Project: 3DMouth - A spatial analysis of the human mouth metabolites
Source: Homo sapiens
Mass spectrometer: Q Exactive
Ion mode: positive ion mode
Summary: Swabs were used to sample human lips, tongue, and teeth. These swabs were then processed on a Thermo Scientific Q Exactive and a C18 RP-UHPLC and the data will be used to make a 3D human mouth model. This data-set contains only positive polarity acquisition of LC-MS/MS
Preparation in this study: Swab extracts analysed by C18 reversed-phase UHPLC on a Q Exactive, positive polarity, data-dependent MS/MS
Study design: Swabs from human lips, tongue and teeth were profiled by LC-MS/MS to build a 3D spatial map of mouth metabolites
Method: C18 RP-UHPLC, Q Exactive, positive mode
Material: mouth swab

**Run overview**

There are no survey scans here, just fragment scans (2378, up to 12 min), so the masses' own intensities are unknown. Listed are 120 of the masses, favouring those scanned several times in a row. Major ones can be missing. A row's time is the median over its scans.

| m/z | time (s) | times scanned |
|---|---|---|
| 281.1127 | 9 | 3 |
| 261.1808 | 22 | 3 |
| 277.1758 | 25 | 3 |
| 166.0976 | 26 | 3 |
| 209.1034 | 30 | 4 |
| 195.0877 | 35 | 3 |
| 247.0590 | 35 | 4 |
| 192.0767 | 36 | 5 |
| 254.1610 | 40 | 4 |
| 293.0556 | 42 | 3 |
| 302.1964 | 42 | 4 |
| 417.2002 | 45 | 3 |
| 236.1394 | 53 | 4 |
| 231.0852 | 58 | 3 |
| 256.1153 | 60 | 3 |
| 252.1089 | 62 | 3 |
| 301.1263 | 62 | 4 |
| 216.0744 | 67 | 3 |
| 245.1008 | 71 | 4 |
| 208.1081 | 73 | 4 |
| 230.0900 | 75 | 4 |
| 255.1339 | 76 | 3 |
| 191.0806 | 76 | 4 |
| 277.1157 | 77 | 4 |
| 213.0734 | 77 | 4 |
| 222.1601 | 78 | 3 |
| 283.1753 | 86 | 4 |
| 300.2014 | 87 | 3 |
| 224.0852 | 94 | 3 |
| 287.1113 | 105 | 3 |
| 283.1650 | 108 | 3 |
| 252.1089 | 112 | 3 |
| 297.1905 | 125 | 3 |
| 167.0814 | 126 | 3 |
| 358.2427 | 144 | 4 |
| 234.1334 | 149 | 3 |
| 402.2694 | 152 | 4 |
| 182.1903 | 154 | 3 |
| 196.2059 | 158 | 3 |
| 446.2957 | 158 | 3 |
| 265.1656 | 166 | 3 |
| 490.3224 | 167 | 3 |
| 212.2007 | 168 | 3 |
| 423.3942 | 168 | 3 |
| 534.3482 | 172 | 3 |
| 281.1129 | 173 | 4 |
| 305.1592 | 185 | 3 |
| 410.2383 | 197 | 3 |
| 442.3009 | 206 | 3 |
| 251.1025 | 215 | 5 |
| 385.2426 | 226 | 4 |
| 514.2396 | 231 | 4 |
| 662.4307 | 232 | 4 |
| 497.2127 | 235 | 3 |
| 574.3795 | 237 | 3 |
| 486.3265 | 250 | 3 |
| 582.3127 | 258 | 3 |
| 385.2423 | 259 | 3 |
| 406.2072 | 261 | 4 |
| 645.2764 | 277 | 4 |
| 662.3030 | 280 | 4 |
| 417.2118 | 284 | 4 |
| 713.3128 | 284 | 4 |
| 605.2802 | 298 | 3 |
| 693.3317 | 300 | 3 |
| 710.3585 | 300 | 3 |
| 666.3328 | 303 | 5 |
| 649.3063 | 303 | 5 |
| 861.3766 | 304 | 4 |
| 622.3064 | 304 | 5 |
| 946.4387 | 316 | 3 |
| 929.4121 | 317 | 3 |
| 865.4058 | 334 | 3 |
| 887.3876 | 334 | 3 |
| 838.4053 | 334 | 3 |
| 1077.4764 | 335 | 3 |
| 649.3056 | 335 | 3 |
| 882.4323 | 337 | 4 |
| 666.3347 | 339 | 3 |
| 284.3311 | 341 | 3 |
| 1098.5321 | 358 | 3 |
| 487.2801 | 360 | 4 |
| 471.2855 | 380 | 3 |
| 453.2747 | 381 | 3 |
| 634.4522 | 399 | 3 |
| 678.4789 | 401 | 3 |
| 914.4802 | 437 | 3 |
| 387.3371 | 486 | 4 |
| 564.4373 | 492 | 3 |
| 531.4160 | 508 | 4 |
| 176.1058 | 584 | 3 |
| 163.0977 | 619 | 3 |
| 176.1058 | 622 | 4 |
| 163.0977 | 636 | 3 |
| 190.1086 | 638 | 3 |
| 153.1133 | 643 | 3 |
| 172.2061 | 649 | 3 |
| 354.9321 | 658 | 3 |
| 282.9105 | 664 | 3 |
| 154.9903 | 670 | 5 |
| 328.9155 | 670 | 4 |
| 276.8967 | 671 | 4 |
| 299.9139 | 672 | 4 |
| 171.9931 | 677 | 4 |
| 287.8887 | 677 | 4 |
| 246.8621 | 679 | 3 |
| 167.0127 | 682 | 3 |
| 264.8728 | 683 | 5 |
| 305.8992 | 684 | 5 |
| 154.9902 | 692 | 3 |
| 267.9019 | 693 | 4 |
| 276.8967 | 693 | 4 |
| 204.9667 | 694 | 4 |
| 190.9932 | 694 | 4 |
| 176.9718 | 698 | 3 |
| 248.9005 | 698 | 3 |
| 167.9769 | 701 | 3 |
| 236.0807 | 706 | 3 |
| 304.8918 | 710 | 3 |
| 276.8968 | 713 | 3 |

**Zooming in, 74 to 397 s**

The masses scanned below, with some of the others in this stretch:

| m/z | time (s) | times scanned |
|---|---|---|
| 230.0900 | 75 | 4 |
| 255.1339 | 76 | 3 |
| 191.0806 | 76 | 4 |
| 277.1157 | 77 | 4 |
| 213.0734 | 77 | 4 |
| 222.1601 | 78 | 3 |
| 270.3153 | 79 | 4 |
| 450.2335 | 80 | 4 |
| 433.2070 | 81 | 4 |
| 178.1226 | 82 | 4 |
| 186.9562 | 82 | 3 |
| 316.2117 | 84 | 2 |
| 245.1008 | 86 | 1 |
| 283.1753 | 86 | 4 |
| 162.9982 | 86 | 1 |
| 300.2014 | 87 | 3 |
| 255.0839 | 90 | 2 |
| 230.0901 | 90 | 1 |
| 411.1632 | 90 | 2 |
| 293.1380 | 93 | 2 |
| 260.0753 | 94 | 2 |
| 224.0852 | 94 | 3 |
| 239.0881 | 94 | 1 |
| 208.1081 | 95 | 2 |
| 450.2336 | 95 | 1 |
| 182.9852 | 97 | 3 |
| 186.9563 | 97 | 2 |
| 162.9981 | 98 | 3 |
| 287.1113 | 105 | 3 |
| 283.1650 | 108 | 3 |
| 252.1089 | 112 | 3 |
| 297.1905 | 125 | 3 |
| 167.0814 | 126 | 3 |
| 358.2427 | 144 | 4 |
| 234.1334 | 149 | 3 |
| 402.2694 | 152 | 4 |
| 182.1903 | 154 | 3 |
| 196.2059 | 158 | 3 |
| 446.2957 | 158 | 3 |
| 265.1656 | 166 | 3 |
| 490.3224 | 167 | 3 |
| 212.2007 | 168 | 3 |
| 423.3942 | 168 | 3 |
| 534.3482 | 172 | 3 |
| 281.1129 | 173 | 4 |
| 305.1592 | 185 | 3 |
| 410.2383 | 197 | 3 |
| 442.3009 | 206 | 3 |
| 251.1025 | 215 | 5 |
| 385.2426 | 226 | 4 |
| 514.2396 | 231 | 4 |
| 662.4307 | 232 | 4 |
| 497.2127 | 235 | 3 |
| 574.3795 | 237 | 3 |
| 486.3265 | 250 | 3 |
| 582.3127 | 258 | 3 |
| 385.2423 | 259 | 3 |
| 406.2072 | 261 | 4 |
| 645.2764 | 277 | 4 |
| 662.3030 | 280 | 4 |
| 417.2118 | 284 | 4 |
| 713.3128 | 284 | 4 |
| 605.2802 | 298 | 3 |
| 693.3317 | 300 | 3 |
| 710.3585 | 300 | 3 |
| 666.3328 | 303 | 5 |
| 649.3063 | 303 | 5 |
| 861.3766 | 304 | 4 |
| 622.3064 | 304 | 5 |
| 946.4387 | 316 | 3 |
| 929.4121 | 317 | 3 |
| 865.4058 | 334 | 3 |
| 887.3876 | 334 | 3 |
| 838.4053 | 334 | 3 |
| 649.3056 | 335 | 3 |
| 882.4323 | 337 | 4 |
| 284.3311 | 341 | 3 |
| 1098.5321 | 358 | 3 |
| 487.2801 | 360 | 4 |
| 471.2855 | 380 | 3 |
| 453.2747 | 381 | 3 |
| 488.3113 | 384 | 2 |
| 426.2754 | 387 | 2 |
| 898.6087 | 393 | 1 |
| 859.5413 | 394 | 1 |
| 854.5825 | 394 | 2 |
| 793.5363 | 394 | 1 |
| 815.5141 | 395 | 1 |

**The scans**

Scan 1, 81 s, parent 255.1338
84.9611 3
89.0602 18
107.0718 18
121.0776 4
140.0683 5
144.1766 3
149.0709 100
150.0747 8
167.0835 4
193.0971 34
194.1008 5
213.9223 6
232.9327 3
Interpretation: [M+H]+ of C12H18N2O4; a weak lead is Cc1ccc(NC(=O)OCCOCCO)cc1N or something close to it. Likely class: Benzene and substituted derivatives.
Assigned peaks: 193.0971: C10H13N2O2+ loss of C2H6O2; 167.0835: C8H11N2O2+ loss of C4H8O2; 149.0709: C8H9N2O+; 107.0718: C4H11O3+; 89.0602: C4H9O2+
Candidates for C12H18N2O4 [M+H]+, with the chance of each: Cc1ccc(NC(=O)OCCOCCO)cc1N: 0.39; Cc1ccc(N)cc1NC(=O)OCCOCCO: 0.21; Cc1c(N)cccc1NC(=O)OCCOCCO: 0.15; something else: 0.25

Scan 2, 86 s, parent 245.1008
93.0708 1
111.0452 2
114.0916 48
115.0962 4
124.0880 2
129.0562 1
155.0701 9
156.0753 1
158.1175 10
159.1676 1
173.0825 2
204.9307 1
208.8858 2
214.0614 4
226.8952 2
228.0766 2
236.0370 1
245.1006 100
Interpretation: Ion formula probably C10H14N4NaO2+. A better scan would help confirm this.
Assigned peaks: 245.1006: C10H14N4NaO2+ (precursor); 228.0766: C10H11N3NaO2+ loss of NH3; 214.0614: C9H9N3NaO2+ loss of CH5N; 124.0880: C6H10N3+; 114.0916: C6H12NO+; 111.0452: C6H7O2+

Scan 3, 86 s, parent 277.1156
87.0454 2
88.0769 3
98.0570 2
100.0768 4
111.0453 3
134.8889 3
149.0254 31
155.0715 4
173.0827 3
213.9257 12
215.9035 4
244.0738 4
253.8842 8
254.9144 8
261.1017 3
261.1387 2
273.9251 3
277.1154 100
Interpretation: Comes out with scan 1, and together they fit one molecule, C12H18N2O4, as [M+H]+ there and [M+Na]+ here. [M+Na]+ of C12H18N2O4; a weak lead is Cc1ccc(NC(=O)OCCOCCO)cc1N or something close to it. Likely class: Benzene and substituted derivatives. Another ion of the same compound would help confirm this.
Assigned peaks: 277.1154: C12H18N2NaO4+ (precursor); 173.0827: C8H13O4+; 149.0254: C8H5O3+; 111.0453: C6H7O2+; 100.0768: C5H10NO+; 98.0570: C3H9NNaO+; 88.0769: C4H10NO+; 87.0454: C4H7O2+

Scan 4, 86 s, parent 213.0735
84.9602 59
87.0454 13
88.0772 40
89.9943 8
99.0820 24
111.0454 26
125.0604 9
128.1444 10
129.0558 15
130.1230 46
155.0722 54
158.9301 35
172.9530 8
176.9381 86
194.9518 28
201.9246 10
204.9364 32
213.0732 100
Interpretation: Ion formula probably C8H14NaO5+. A better scan would help confirm this. Some main peaks are unassigned, so the spectrum may be mixed.

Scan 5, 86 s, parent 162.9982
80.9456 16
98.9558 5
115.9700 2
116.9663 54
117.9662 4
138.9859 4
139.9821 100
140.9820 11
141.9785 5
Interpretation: Likely inorganic or metal-containing ion.

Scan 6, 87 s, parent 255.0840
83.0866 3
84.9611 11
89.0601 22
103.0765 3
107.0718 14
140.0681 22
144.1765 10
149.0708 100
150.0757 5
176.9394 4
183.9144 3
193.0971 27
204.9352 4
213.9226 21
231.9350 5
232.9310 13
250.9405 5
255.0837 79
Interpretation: Ion formula probably C10H16NaO6+. Another ion of the same compound would help confirm this. Some main peaks are unassigned, so the spectrum may be mixed.

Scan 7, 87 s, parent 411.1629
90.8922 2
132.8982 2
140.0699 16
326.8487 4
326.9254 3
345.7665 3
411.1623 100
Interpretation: The ion is C18H28NaO9+. Another ion of the same compound would help confirm this.

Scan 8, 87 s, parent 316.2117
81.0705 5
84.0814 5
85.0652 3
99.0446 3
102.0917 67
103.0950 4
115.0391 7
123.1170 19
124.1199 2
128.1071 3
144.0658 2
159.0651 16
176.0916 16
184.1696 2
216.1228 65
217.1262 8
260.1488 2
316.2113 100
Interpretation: Tentatively COC(=O)CCC(=O)OCCN1C(C)(C)CC(O)CC1(C)C (C16H29NO5, [M+H]+). Likely class: Fatty Acyls.
Assigned peaks: 316.2113: C16H30NO5+ (precursor); 216.1228: C10H18NO4+; 176.0916: C7H14NO4+; 159.0651: C7H11O4+; 128.1071: C7H14NO+; 123.1170: C9H15+; 115.0391: C5H7O3+; 102.0917: C5H12NO+; 99.0446: C5H7O2+; 85.0652: C5H9O+; 84.0814: C5H10N+; 81.0705: C6H9+
Candidates for C16H29NO5 [M+H]+, with the chance of each: COC(=O)CCC(=O)OCCN1C(C)(C)CC(O)CC1(C)C: 0.62; C=C(CC(=O)OC)OOCCN1C(C)(C)CC(O)CC1(C)C: 0.07; COC(=O)CCC(=O)OCCN1C(C)(C)CCC(O)C1(C)C: 0.05; something else: 0.26

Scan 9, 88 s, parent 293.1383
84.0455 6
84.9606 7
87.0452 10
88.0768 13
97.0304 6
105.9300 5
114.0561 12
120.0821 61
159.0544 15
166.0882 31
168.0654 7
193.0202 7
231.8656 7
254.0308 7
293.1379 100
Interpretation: Likely formula C15H18N4O ([M+Na]+, ion C15H18N4NaO+). Likely class: Benzene and substituted derivatives. Another ion of the same compound would help confirm this.
Assigned peaks: 293.1379: C15H18N4NaO+ (precursor); 120.0821: C8H10N+; 88.0768: C4H10NO+; 84.0455: C4H6NO+

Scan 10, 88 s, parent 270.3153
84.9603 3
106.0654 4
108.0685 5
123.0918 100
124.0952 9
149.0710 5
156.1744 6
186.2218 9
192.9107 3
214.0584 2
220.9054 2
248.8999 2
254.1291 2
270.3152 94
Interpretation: Ion formula probably C18H40N+. A better scan would help confirm this.

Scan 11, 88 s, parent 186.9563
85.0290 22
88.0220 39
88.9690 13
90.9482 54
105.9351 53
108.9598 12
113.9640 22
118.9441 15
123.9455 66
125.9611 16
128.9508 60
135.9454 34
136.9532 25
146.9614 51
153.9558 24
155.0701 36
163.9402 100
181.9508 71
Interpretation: Likely inorganic or metal-containing ion.

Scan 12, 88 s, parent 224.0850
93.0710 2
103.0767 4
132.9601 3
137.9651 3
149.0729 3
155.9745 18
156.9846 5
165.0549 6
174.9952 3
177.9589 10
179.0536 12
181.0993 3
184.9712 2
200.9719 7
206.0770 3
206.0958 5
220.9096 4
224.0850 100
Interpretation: Fragments with one fitting formula: 93.0710 C7H9+.

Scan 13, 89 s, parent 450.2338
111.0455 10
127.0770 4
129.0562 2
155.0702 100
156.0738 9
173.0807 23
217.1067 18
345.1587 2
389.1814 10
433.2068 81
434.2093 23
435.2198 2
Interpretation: Likely 1,4,7,14,17,20-hexaoxacyclohexacosane-8,13,21,26-tetrone, O=C1CCCCC(=O)OCCOCCOC(=O)CCCCC(=O)OCCOCCO1 (C20H32O10, [M+NH4]+). Likely class: Carboxylic acids and derivatives.
Assigned peaks: 433.2068: C20H33O10+ loss of NH3; 389.1814: C18H29O9+ loss of C2H7NO; 217.1067: C10H17O5+; 173.0807: C8H13O4+; 127.0770: C7H11O2+; 111.0455: C6H7O2+
Candidates for C20H32O10 [M+NH4]+, with the chance of each: 1,4,7,14,17,20-hexaoxacyclohexacosane-8,13,21,26-tetrone, O=C1CCCCC(=O)OCCOCCOC(=O)CCCCC(=O)OCCOCCO1: 0.74; something else: 0.26

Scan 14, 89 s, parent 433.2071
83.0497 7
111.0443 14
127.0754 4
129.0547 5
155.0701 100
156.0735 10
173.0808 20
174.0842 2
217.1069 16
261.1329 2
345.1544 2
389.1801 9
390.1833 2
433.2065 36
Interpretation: Tentatively 1,4,7,14,17,20-hexaoxacyclohexacosane-8,13,21,26-tetrone, O=C1CCCCC(=O)OCCOCCOC(=O)CCCCC(=O)OCCOCCO1 (C20H32O10, [M+H]+).
Assigned peaks: 433.2065: C20H33O10+ (precursor); 389.1801: C18H29O9+ loss of C2H4O; 217.1069: C10H17O5+; 173.0808: C8H13O4+; 129.0547: C6H9O3+; 127.0754: C7H11O2+; 111.0443: C6H7O2+; 83.0497: C5H7O+
Candidates for C20H32O10 [M+H]+, with the chance of each: 1,4,7,14,17,20-hexaoxacyclohexacosane-8,13,21,26-tetrone, O=C1CCCCC(=O)OCCOCCOC(=O)CCCCC(=O)OCCOCCO1: 0.67; something else: 0.33

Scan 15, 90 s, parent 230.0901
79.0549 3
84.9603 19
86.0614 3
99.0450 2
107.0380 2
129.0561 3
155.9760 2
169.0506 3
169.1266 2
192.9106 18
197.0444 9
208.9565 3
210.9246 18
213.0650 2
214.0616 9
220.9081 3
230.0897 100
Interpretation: The ion is C10H13N3NaO2+. Another ion of the same compound would help confirm this.

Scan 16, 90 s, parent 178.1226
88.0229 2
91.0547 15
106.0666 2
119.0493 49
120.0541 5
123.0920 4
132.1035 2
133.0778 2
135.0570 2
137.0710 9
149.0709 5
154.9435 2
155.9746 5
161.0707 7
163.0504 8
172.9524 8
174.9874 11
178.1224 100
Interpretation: Ion formula probably C11H16NO+.
Assigned peaks: 178.1224: C11H16NO+ (precursor); 119.0493: C8H7O+ loss of C3H9N; 91.0547: C7H7+ loss of C4H9NO

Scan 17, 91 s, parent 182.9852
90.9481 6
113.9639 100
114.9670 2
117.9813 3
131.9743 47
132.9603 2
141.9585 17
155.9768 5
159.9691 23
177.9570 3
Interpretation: Likely inorganic or metal-containing ion.

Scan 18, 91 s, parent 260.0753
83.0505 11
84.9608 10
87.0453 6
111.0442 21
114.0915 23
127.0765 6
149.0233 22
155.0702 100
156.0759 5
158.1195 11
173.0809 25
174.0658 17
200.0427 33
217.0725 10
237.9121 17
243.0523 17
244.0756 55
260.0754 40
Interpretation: Likely formula C9H11N5O3 ([M+Na]+, ion C9H11N5NaO3+). A better scan would help confirm this.
Assigned peaks: 260.0754: C9H11N5NaO3+ (precursor); 243.0523: C9H8N4NaO3+ loss of NH3; 217.0725: C8H10N4NaO2+ loss of HNCO; 200.0427: C8H7N3NaO2+ loss of CH4N2O; 111.0442: C6H7O2+; 87.0453: C4H7O2+; 83.0505: C5H7O+

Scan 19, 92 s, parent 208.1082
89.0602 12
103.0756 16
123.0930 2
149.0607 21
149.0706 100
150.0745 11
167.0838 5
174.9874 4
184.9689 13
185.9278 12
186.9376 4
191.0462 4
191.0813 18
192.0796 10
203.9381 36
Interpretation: Likely formula C10H13N3O2 ([M+H]+, ion C10H14N3O2+).
Assigned peaks: 192.0796: C9H10N3O2+ loss of CH4; 191.0813: C10H11N2O2+ loss of NH3; 167.0838: C8H11N2O2+ loss of C2H3N; 149.0706: C8H9N2O+ loss of C2H5NO; 149.0607: C9H9O2+ loss of CH5N3; 103.0756: C5H11O2+

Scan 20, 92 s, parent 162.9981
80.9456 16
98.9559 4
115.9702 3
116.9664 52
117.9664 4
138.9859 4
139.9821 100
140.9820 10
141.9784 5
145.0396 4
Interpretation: Likely inorganic or metal-containing ion.

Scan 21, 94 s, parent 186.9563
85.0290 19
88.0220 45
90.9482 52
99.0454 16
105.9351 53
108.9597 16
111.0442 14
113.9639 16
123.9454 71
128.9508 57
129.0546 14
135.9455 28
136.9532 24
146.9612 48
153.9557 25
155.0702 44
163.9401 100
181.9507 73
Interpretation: Likely inorganic or metal-containing ion.

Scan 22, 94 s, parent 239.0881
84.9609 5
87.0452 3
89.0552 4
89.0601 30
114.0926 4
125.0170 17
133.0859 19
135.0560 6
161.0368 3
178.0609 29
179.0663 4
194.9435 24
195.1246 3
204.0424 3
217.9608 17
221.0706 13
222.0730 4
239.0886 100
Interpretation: Ion formula probably C10H16NaO5+. Another ion of the same compound would help confirm this.

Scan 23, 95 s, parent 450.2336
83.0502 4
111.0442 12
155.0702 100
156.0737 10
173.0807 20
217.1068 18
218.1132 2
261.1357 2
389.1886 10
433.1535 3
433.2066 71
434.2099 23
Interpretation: Likely 1,4,7,14,17,20-hexaoxacyclohexacosane-8,13,21,26-tetrone, O=C1CCCCC(=O)OCCOCCOC(=O)CCCCC(=O)OCCOCCO1 (C20H32O10, [M+NH4]+). Likely class: Carboxylic acids and derivatives.
Assigned peaks: 433.2066: C20H33O10+ loss of NH3; 217.1068: C10H17O5+; 173.0807: C8H13O4+; 111.0442: C6H7O2+; 83.0502: C5H7O+
Candidates for C20H32O10 [M+NH4]+, with the chance of each: 1,4,7,14,17,20-hexaoxacyclohexacosane-8,13,21,26-tetrone, O=C1CCCCC(=O)OCCOCCOC(=O)CCCCC(=O)OCCOCCO1: 0.73; something else: 0.27

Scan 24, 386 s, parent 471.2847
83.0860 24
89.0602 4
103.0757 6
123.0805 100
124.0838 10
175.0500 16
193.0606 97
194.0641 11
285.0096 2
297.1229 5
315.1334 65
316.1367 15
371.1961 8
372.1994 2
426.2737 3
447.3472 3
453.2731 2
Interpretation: Ion formula probably C27H39N2O5+.
Assigned peaks: 371.1961: C21H27N2O4+; 315.1334: C17H19N2O4+; 297.1229: C17H17N2O3+; 193.0606: C9H9N2O3+; 175.0500: C9H7N2O2+; 123.0805: C8H11O+; 103.0757: C5H11O2+; 83.0860: C6H11+

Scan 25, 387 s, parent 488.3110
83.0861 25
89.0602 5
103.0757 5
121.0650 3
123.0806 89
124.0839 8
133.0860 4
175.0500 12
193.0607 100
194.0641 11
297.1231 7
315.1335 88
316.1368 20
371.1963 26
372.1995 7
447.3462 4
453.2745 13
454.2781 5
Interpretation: Likely formula C27H38N2O5 ([M+NH4]+, ion C27H42N3O5+).
Assigned peaks: 453.2745: C27H37N2O4+ loss of H2O + NH3; 371.1963: C21H27N2O4+; 315.1335: C17H19N2O4+; 193.0607: C9H9N2O3+; 175.0500: C9H7N2O2+; 123.0806: C8H11O+; 103.0757: C5H11O2+; 83.0861: C6H11+

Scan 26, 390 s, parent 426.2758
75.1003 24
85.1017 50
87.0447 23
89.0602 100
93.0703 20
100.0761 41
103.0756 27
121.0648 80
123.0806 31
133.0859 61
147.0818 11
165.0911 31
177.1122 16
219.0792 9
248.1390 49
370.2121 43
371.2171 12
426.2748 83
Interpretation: Ion formula probably C25H36N3O3+. A better scan would help confirm this.
Assigned peaks: 426.2748: C25H36N3O3+ (precursor); 370.2121: C21H28N3O3+ loss of C4H8; 248.1390: C13H18N3O2+; 165.0911: C10H13O2+; 147.0818: C10H11O+; 123.0806: C8H11O+; 121.0648: C8H9O+; 103.0756: C5H11O2+; 100.0761: C5H10NO+; 93.0703: C7H9+; 87.0447: C4H7O2+; 85.1017: C6H13+

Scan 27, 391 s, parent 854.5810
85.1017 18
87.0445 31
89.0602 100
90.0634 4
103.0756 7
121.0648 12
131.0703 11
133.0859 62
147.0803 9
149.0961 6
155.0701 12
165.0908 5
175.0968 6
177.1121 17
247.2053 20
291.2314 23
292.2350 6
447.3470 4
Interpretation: [M+NH4]+ of C43H80O15; a weak lead is CCCCCCCCCc1ccc(OCCOCCOCCOCCOCCOCCOCCOCCOCCOCCOCCOCCOCCOCCO)cc1 or something close to it.
Assigned peaks: 447.3470: C28H47O4+; 291.2314: C19H31O2+; 247.2053: C17H27O+; 177.1121: C8H17O4+; 175.0968: C8H15O4+; 165.0908: C10H13O2+; 149.0961: C10H13O+; 147.0803: C10H11O+; 131.0703: C6H11O3+; 121.0648: C8H9O+; 103.0756: C5H11O2+; 89.0602: C4H9O2+; 87.0445: C4H7O2+; 85.1017: C6H13+
Candidates for C43H80O15 [M+NH4]+, with the chance of each: CCCCCCCCCc1ccc(OCCOCCOCCOCCOCCOCCOCCOCCOCCOCCOCCOCCOCCOCCO)cc1: 0.33; CCC(C)CCC(CC)c1ccc(OCCOCCOCCOCCOCCOCCOCCOCCOCCOCCOCCOCCOCCOCCO)cc1: 0.06; CCCCCCC(C)(C)c1ccc(OCCOCCOCCOCCOCCOCCOCCOCCOCCOCCOCCOCCOCCOCCO)cc1: 0.04; something else: 0.57

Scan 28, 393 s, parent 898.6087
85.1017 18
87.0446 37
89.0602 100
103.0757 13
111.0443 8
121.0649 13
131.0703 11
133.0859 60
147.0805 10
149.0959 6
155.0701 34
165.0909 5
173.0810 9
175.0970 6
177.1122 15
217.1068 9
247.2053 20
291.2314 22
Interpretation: [M+NH4]+ of C45H84O16; a weak lead is CCCCCCCCCc1ccc(OCCOCCOCCOCCOCCOCCOCCOCCOCCOCCOCCOCCOCCOCCOCCO)cc1 or something close to it.
Assigned peaks: 291.2314: C19H31O2+; 247.2053: C17H27O+; 217.1068: C10H17O5+; 177.1122: C8H17O4+; 175.0970: C8H15O4+; 173.0810: C8H13O4+; 165.0909: C10H13O2+; 149.0959: C10H13O+; 147.0805: C10H11O+; 131.0703: C6H11O3+; 121.0649: C8H9O+; 111.0443: C6H7O2+; 103.0757: C5H11O2+; 89.0602: C4H9O2+; 87.0446: C4H7O2+; 85.1017: C6H13+
Candidates for C45H84O16 [M+NH4]+, with the chance of each: CCCCCCCCCc1ccc(OCCOCCOCCOCCOCCOCCOCCOCCOCCOCCOCCOCCOCCOCCOCCO)cc1: 0.26; something else: 0.74

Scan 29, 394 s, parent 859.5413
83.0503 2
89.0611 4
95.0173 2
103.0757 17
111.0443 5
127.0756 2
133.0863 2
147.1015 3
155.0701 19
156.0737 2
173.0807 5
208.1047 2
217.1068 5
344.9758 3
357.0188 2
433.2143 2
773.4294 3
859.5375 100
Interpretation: Elutes with scan 27, and the two masses fit one molecule, C43H80O15, as [M+NH4]+ there and [M+Na]+ here. The ion is then C43H80NaO15+.
Assigned peaks: 859.5375: C43H80NaO15+ (precursor); 773.4294: C37H66NaO15+ loss of C6H14; 147.1015: C7H15O3+; 127.0756: C7H11O2+; 111.0443: C6H7O2+; 103.0757: C5H11O2+; 89.0611: C4H9O2+; 83.0503: C5H7O+

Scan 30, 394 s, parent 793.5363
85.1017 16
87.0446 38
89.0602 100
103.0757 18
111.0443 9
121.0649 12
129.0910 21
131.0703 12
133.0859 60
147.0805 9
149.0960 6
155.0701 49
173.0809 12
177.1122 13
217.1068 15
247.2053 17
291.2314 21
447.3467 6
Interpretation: [M+H]+ of C41H76O14; a weak lead is CCCCCCCCCc1ccc(OCCOCCOCCOCCOCCOCCOCCOCCOCCOCCOCCOCCOCCO)cc1 or something close to it. Likely class: Phenol ethers.
Assigned peaks: 291.2314: C19H31O2+; 247.2053: C17H27O+; 217.1068: C10H17O5+; 177.1122: C8H17O4+; 173.0809: C8H13O4+; 149.0960: C10H13O+; 147.0805: C10H11O+; 131.0703: C6H11O3+; 129.0910: C7H13O2+; 121.0649: C8H9O+; 111.0443: C6H7O2+; 103.0757: C5H11O2+; 89.0602: C4H9O2+; 87.0446: C4H7O2+; 85.1017: C6H13+
Candidates for C41H76O14 [M+H]+, with the chance of each: CCCCCCCCCc1ccc(OCCOCCOCCOCCOCCOCCOCCOCCOCCOCCOCCOCCOCCO)cc1: 0.31; CCC(C)CCC(CC)c1ccc(OCCOCCOCCOCCOCCOCCOCCOCCOCCOCCOCCOCCOCCO)cc1: 0.05; CCCCCCC(C)(C)c1ccc(OCCOCCOCCOCCOCCOCCOCCOCCOCCOCCOCCOCCOCCO)cc1: 0.03; something else: 0.61

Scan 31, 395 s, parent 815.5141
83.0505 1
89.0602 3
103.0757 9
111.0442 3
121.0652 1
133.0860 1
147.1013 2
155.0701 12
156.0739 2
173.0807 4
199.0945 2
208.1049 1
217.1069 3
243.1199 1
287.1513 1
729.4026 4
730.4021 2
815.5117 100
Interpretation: Elutes with scan 30, and together they fit one molecule, C41H76O14, as [M+H]+ there and [M+Na]+ here. That would make the ion C41H76NaO14+.
Assigned peaks: 815.5117: C41H76NaO14+ (precursor); 729.4026: C35H62NaO14+ loss of C6H14; 287.1513: C14H23O6+; 199.0945: C8H16NaO4+; 147.1013: C7H15O3+; 121.0652: C8H9O+; 111.0442: C6H7O2+; 103.0757: C5H11O2+; 89.0602: C4H9O2+; 83.0505: C5H7O+

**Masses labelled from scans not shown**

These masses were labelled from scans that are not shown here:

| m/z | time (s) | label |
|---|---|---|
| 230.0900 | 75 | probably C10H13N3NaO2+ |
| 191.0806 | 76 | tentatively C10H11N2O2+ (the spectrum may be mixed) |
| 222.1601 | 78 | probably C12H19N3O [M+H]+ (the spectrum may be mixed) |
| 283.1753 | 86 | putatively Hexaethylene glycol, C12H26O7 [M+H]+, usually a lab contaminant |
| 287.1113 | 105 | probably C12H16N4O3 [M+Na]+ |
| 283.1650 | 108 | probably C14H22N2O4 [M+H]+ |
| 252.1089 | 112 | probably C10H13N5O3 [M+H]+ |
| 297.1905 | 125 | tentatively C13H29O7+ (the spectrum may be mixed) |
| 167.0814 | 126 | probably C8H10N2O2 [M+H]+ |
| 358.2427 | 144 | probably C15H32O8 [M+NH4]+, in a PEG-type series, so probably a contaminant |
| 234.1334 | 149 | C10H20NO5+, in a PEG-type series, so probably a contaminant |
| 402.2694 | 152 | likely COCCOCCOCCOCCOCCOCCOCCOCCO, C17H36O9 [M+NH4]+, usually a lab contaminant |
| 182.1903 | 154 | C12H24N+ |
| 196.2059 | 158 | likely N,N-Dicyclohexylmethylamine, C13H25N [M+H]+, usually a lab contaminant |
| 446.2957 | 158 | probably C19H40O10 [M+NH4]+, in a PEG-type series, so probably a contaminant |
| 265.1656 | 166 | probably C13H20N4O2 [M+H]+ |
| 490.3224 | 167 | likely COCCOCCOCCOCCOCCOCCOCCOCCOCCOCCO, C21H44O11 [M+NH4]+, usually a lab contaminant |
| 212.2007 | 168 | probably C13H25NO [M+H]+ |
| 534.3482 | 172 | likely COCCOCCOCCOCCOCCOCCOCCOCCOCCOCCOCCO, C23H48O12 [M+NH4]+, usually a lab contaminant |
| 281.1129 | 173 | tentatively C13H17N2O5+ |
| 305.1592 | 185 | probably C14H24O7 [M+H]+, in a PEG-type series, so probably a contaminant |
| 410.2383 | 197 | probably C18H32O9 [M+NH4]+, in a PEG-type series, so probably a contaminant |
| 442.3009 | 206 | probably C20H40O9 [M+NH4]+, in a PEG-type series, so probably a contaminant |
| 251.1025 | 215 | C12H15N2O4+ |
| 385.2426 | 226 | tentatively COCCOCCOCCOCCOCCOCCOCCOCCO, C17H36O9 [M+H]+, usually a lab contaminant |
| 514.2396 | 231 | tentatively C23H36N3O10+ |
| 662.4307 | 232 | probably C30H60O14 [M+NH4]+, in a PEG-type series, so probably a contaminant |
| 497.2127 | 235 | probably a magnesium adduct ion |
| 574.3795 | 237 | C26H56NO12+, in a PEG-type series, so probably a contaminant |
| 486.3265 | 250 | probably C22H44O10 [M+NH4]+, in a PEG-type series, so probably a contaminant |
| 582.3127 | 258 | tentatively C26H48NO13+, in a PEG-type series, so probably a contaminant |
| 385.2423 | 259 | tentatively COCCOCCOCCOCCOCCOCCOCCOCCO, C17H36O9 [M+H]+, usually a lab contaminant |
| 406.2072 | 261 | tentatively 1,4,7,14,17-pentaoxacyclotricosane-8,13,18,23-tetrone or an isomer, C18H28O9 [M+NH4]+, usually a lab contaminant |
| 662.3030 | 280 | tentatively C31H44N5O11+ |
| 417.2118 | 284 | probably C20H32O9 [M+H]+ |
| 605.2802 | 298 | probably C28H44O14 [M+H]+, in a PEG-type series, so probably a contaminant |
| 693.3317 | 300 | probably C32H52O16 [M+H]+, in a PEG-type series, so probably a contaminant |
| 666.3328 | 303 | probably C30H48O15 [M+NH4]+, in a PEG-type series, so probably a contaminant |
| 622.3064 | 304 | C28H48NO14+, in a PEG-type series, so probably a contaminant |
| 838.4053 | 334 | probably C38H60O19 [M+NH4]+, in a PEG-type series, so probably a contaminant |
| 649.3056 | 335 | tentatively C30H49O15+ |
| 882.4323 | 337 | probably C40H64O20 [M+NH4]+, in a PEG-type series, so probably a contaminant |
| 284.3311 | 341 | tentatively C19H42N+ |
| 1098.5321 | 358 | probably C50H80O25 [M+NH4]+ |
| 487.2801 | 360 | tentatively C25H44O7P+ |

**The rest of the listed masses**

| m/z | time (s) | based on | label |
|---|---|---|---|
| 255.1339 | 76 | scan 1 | tentatively Cc1ccc(NC(=O)OCCOCCO)cc1N or an isomer, C12H18N2O4 [M+H]+ |
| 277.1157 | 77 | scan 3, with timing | probably [M+Na]+ of the molecule that gives 255.1339 (tentatively Cc1ccc(NC(=O)OCCOCCO)cc1N or an isomer) |
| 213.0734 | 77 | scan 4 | tentatively C8H14NaO5+ (the spectrum may be mixed) |
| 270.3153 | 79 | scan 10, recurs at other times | tentatively C18H40N+ (perhaps background, or a peak's tail) |
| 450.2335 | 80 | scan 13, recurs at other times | likely 1,4,7,14,17,20-hexaoxacyclohexacosane-8,13,21,26-tetrone, C20H32O10 [M+NH4]+, usually a lab contaminant (perhaps background, or a peak's tail) |
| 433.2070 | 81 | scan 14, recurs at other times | tentatively 1,4,7,14,17,20-hexaoxacyclohexacosane-8,13,21,26-tetrone, C20H32O10 [M+H]+, usually a lab contaminant (perhaps background, or a peak's tail) |
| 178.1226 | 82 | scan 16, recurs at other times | tentatively C11H16NO+ (perhaps background, or a peak's tail) |
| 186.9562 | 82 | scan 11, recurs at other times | probably an inorganic or metal-containing ion (perhaps background, or a peak's tail) |
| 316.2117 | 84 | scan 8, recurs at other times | tentatively COC(=O)CCC(=O)OCCN1C(C)(C)CC(O)CC1(C)C, C16H29NO5 [M+H]+, usually a lab contaminant (perhaps background, or a peak's tail) |
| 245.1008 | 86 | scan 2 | tentatively C10H14N4NaO2+ |
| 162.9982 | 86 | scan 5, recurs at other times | probably an inorganic or metal-containing ion (perhaps background, or a peak's tail) |
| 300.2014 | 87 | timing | probably [M+NH4]+ of the molecule that gives 283.1753 (putatively Hexaethylene glycol), usually a lab contaminant |
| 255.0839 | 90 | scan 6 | tentatively C10H16NaO6+ (the spectrum may be mixed) |
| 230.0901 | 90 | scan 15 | probably C10H13N3NaO2+ |
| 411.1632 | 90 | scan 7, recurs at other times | probably C18H28NaO9+ (perhaps background, or a peak's tail) |
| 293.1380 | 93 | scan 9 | probably C15H18N4O [M+Na]+ |
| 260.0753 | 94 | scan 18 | probably C9H11N5O3 [M+Na]+ |
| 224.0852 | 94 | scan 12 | unknown |
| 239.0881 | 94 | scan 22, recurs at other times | tentatively C10H16NaO5+ (perhaps background, or a peak's tail) |
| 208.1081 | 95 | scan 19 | probably C10H13N3O2 [M+H]+ |
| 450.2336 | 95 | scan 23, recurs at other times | likely 1,4,7,14,17,20-hexaoxacyclohexacosane-8,13,21,26-tetrone, C20H32O10 [M+NH4]+, usually a lab contaminant (perhaps background, or a peak's tail) |
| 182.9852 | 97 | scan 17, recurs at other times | probably an inorganic or metal-containing ion (perhaps background, or a peak's tail) |
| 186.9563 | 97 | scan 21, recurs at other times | probably an inorganic or metal-containing ion (perhaps background, or a peak's tail) |
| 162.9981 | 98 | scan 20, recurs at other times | probably an inorganic or metal-containing ion (perhaps background, or a peak's tail) |
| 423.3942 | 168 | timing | probably [2M+H]+ of the molecule that gives 212.2007 (C13H25NO) |
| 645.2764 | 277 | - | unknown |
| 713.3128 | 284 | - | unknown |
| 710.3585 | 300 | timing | probably [M+NH4]+ of the molecule that gives 693.3317 (C32H52O16), in a PEG-type series, so probably a contaminant |
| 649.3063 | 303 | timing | probably [M+H]+ of the molecule that gives 666.3328 (C30H48O15), in a PEG-type series, so probably a contaminant |
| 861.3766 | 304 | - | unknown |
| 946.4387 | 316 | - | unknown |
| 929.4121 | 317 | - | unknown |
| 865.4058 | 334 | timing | probably [M+H]+ of the molecule that gives 882.4323 (C40H64O20), in a PEG-type series, so probably a contaminant |
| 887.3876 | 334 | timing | probably [M+Na]+ of the molecule that gives 882.4323 (C40H64O20), in a PEG-type series, so probably a contaminant |
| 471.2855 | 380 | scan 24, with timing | probably [M+H]+ of the molecule that gives 488.3113 (C27H38N2O5) |
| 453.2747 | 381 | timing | probably [M+H-H2O]+ of the molecule that gives 488.3113 (C27H38N2O5) |
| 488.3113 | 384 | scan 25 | probably C27H38N2O5 [M+NH4]+ |
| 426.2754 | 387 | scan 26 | tentatively C25H36N3O3+ |
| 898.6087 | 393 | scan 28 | tentatively CCCCCCCCCc1ccc(OCCOCCOCCOCCOCCOCCOCCOCCOCCOCCOCCOCCOCCOCCOCCO)cc1 or an isomer, C45H84O16 [M+NH4]+, usually a lab contaminant |
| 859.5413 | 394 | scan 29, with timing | probably [M+Na]+ of the molecule that gives 854.5825 (C43H80O15), usually a lab contaminant |
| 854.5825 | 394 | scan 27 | tentatively CCCCCCCCCc1ccc(OCCOCCOCCOCCOCCOCCOCCOCCOCCOCCOCCOCCOCCOCCO)cc1 or an isomer, C43H80O15 [M+NH4]+, usually a lab contaminant |
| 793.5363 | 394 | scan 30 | tentatively CCCCCCCCCc1ccc(OCCOCCOCCOCCOCCOCCOCCOCCOCCOCCOCCOCCOCCO)cc1 or an isomer, C41H76O14 [M+H]+, usually a lab contaminant |
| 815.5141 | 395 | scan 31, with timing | probably [M+Na]+ of the molecule that gives 793.5363 (C41H76O14), usually a lab contaminant |

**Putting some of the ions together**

- At 76 s, 2 masses probably come from one molecule, tentatively Cc1ccc(NC(=O)OCCOCCO)cc1N or an isomer (C12H18N2O4): 255.1339 [M+H]+ and 277.1157 [M+Na]+.
- At 86 s, 2 masses probably come from one molecule, putatively Hexaethylene glycol (C12H26O7), usually a lab contaminant: 283.1753 [M+H]+ and 300.2014 [M+NH4]+.
- At 168 s, 2 masses probably come from one molecule, C13H25NO: 212.2007 [M+H]+ and 423.3942 [2M+H]+.
- At 300 s, 2 masses probably come from one molecule, C32H52O16, in a PEG-type series, so probably a contaminant: 693.3317 [M+H]+ and 710.3585 [M+NH4]+.
- At 303 s, 2 masses probably come from one molecule, C30H48O15, in a PEG-type series, so probably a contaminant: 666.3328 [M+NH4]+ and 649.3063 [M+H]+.
- At 337 s, 3 masses probably come from one molecule, C40H64O20, in a PEG-type series, so probably a contaminant: 882.4323 [M+NH4]+, 865.4058 [M+H]+ and 887.3876 [M+Na]+.
- At 384 s, 3 masses probably come from one molecule, C27H38N2O5: 488.3113 [M+NH4]+, 471.2855 [M+H]+ and 453.2747 [M+H-H2O]+.
- At 394 s, 2 masses probably come from one molecule, tentatively CCCCCCCCCc1ccc(OCCOCCOCCOCCOCCOCCOCCOCCOCCOCCOCCOCCOCCOCCO)cc1 or an isomer (C43H80O15), usually a lab contaminant: 854.5825 [M+NH4]+ and 859.5413 [M+Na]+.
- At 394 s, 2 masses probably come from one molecule, tentatively CCCCCCCCCc1ccc(OCCOCCOCCOCCOCCOCCOCCOCCOCCOCCOCCOCCOCCO)cc1 or an isomer (C41H76O14), usually a lab contaminant: 793.5363 [M+H]+ and 815.5141 [M+Na]+.